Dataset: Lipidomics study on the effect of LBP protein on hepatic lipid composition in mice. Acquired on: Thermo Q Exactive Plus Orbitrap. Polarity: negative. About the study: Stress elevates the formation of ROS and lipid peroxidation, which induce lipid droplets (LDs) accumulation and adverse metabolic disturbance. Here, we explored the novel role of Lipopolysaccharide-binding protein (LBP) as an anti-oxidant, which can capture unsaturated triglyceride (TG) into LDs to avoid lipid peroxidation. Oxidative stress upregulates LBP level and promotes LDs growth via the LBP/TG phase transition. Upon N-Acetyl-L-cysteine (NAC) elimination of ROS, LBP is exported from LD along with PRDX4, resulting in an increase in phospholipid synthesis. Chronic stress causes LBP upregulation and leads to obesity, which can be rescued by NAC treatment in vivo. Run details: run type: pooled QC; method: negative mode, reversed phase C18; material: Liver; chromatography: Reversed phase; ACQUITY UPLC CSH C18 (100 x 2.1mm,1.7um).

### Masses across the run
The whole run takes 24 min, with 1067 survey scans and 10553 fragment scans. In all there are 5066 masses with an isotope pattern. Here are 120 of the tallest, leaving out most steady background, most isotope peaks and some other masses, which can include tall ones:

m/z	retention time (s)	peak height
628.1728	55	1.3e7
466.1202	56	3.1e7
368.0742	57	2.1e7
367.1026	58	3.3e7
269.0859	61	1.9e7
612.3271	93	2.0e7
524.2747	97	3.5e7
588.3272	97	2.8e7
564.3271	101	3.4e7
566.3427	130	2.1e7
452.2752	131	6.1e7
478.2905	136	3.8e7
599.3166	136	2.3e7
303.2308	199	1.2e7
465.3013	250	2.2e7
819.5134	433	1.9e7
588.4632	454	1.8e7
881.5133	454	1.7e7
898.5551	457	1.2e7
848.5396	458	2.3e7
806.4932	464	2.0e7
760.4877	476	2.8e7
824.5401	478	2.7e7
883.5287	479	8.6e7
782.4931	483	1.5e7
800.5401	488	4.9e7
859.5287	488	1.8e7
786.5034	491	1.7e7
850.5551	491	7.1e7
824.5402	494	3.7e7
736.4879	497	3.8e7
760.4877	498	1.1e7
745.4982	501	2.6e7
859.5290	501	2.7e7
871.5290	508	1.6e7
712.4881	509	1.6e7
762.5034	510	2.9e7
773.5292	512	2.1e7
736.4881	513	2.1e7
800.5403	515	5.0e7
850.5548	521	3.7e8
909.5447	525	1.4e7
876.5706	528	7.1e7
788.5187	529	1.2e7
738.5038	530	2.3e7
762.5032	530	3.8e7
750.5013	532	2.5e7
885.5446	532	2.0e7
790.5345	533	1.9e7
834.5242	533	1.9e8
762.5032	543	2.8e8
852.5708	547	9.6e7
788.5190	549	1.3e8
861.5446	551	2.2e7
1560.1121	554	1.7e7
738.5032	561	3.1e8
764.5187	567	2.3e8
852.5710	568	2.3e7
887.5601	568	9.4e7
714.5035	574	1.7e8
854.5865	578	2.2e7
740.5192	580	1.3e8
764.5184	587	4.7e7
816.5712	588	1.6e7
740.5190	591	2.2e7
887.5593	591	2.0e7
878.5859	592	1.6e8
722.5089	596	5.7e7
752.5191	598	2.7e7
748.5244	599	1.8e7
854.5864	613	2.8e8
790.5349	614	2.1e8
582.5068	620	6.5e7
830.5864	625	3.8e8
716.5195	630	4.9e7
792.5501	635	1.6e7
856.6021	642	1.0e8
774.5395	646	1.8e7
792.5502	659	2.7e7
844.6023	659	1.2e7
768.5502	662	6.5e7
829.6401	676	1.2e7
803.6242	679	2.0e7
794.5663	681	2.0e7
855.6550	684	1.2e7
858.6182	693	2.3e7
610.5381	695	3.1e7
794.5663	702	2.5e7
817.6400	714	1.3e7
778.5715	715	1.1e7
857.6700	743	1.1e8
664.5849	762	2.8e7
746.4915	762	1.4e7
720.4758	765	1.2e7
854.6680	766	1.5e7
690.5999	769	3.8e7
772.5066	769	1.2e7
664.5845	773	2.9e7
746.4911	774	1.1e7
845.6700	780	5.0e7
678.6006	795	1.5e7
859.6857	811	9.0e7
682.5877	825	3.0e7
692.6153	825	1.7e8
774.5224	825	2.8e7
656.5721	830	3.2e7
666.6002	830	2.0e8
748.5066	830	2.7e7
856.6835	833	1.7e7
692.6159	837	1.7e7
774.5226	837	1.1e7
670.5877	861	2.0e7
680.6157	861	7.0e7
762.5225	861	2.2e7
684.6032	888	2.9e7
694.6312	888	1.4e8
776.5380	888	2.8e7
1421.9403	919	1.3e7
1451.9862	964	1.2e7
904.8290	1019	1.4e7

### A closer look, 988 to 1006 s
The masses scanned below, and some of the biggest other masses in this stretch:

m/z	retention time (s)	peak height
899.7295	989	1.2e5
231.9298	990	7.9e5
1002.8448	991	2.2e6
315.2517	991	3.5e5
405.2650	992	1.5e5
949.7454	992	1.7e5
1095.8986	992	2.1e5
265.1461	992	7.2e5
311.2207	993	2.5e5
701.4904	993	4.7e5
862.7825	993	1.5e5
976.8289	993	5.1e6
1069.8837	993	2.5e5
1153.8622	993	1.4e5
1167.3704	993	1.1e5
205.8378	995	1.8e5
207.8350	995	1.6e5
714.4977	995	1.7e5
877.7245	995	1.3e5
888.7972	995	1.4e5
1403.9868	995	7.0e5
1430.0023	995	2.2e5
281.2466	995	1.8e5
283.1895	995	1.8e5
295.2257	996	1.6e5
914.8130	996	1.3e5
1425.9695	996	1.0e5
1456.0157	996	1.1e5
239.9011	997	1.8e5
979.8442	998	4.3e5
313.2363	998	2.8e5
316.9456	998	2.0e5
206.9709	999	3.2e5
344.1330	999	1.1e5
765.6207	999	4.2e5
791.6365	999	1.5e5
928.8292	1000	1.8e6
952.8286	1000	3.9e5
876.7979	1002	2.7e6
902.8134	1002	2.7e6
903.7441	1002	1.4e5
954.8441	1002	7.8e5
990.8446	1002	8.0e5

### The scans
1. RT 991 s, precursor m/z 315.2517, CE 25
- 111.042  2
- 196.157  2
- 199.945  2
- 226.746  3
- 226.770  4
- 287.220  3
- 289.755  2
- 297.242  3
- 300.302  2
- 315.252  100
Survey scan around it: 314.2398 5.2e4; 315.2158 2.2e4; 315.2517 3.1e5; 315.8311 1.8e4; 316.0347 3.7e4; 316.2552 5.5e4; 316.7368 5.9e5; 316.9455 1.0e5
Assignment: Ion formula C18H35O4-; adduct and structure open. This scan alone may not settle the call.

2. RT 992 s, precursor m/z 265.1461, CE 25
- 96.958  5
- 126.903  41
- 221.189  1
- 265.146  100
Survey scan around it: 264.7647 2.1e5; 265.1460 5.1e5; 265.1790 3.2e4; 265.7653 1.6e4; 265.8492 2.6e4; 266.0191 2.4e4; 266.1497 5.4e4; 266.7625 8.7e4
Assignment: Tentative composition C12H25O4S-. This scan alone may not settle the call.

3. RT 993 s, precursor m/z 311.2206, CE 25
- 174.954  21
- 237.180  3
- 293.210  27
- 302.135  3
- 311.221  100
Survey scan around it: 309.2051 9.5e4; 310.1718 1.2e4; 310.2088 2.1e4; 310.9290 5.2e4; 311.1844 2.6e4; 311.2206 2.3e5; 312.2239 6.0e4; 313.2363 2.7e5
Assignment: Ion C18H31O4-, likely [M-H]- of C18H32O4; structure open. Confidence 0.84.
Peak formulas, by exact mass: 293.210 C18H29O3-; 311.221 C18H31O4- precursor

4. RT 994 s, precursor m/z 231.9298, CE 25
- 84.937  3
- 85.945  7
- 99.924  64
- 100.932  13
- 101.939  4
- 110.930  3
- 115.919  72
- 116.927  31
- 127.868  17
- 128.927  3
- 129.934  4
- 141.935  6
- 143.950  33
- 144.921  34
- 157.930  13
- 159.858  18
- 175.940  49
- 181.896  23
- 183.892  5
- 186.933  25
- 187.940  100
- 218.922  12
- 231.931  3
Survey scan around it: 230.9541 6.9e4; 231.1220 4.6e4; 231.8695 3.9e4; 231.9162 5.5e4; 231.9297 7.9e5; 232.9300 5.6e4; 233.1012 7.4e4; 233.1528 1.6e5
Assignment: Likely inorganic or metal-containing ion. Confidence 0.80.

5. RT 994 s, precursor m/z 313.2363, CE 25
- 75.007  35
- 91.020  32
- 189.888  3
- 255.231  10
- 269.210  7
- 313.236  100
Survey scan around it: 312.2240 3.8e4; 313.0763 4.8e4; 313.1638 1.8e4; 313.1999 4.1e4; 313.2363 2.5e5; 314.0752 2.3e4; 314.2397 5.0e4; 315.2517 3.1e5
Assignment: Tentative composition C18H33O4-. This scan alone may not settle the call.

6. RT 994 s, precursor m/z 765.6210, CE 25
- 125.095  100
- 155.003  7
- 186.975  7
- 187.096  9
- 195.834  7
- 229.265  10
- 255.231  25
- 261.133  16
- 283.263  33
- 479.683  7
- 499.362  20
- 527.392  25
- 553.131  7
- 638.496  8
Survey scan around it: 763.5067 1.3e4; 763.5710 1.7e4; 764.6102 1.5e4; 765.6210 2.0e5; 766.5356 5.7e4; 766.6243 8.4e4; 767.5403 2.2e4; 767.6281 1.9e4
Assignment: Tentative composition C46H85O8-.
Peak formulas, by exact mass: 125.095 C8H13O-; 187.096 C9H15O4-; 255.231 C16H31O2-; 261.133 C12H21O6-; 283.263 C18H35O2-; 527.392 C30H55O7-

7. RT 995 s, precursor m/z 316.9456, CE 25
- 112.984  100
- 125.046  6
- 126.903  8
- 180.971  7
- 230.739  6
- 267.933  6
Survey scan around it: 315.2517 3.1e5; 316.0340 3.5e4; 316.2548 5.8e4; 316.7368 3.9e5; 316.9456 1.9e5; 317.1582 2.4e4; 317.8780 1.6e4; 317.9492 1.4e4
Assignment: Reads as salt cluster ion (C5HO6F6Na2-). Confidence 0.89. The spectrum may be mixed.

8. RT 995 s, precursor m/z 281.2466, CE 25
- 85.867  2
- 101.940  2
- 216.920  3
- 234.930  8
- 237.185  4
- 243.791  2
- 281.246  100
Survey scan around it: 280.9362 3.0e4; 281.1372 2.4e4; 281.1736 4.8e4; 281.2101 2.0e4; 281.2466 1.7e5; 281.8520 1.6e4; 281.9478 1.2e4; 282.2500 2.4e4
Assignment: Tentative composition C18H33O2-. This scan alone may not settle the call.

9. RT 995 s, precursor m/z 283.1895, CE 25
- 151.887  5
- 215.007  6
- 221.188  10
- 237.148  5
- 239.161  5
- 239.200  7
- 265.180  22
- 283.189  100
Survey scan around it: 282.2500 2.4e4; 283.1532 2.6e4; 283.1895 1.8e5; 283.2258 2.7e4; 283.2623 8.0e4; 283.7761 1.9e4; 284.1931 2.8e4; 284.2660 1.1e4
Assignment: Ion C16H27O4-, likely [M-H]- of C16H28O4; structure open.

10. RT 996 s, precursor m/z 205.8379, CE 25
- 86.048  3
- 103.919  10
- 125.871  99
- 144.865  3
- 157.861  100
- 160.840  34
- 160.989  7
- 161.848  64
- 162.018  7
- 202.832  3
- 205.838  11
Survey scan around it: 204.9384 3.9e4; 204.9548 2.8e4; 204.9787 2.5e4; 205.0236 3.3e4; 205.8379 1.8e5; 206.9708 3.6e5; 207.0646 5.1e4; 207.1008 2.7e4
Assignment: Likely inorganic or metal-containing ion. Confidence 0.80.

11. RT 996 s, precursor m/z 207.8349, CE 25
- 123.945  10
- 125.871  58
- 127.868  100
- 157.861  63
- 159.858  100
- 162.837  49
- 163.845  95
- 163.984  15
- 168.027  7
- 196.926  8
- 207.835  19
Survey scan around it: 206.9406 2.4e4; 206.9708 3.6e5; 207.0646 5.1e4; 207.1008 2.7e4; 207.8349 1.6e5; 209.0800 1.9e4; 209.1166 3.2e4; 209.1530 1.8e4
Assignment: Likely inorganic or metal-containing ion. Confidence 0.80.

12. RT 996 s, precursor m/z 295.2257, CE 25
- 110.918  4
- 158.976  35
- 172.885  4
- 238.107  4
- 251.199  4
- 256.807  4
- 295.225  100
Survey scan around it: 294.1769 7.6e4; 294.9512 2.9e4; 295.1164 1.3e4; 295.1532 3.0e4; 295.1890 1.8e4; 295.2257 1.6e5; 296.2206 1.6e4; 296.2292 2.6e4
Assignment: Likely inorganic or metal-containing ion. This scan alone may not settle the call. Confidence 0.78.

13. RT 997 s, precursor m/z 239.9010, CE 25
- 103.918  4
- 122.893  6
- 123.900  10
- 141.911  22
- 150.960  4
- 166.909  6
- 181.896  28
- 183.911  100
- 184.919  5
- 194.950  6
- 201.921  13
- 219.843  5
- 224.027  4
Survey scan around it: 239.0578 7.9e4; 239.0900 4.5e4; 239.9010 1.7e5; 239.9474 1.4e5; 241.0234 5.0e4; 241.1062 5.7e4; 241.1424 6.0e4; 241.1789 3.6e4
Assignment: Likely inorganic or metal-containing ion. Confidence 0.80.

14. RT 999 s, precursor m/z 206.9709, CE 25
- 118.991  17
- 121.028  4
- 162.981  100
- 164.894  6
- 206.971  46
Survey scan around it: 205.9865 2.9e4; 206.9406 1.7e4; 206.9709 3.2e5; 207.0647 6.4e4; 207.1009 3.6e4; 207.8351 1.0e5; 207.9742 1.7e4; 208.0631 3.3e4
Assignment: Likely inorganic or metal-containing ion. This scan alone may not settle the call. Confidence 0.78.

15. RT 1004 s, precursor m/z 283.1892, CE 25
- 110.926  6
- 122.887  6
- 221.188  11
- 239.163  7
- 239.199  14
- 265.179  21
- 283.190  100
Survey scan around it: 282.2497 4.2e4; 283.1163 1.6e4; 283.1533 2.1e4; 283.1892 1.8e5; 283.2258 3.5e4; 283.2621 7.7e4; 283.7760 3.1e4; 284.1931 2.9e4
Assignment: Ion C16H27O4-, likely [M-H]- of C16H28O4; structure open. Confidence 0.96.
Peak formulas, by exact mass: 239.163 C14H23O3-; 239.199 C15H27O2-; 265.179 C16H25O3-; 283.190 C16H27O4- precursor

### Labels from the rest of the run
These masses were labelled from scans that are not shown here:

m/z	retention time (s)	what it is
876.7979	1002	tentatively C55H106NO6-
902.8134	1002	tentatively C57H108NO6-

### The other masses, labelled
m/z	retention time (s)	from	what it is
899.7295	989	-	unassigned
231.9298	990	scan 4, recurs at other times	probably an inorganic or metal-containing ion (perhaps background, or a peak's tail)
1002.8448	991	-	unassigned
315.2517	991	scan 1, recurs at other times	probably C18H35O4- (perhaps background, or a peak's tail)
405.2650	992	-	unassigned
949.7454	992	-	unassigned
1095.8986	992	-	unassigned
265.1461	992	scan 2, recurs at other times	tentatively C12H25O4S- (perhaps background, or a peak's tail)
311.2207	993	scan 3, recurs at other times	probably C18H32O4 [M-H]- (perhaps background, or a peak's tail)
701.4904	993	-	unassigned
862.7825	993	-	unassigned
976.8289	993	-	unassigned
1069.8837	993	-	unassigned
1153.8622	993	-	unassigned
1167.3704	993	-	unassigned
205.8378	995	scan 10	probably an inorganic or metal-containing ion
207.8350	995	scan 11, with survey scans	probably an isotope peak of 205.8378
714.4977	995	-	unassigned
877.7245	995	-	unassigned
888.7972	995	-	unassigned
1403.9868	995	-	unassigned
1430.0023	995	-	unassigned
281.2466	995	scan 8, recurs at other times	tentatively C18H33O2- (perhaps background, or a peak's tail)
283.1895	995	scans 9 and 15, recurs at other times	probably C16H28O4 [M-H]- (perhaps background, or a peak's tail)
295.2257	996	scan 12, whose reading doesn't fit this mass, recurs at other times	unassigned (perhaps background, or a peak's tail)
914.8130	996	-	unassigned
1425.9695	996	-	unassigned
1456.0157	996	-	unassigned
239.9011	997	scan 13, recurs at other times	probably an inorganic or metal-containing ion (perhaps background, or a peak's tail)
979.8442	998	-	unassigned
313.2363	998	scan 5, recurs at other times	tentatively C18H33O4- (perhaps background, or a peak's tail)
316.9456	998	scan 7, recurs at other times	probably a salt cluster ion (perhaps background, or a peak's tail)
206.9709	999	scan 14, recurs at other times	probably an inorganic or metal-containing ion (perhaps background, or a peak's tail)
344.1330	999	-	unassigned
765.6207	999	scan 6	tentatively C46H85O8-
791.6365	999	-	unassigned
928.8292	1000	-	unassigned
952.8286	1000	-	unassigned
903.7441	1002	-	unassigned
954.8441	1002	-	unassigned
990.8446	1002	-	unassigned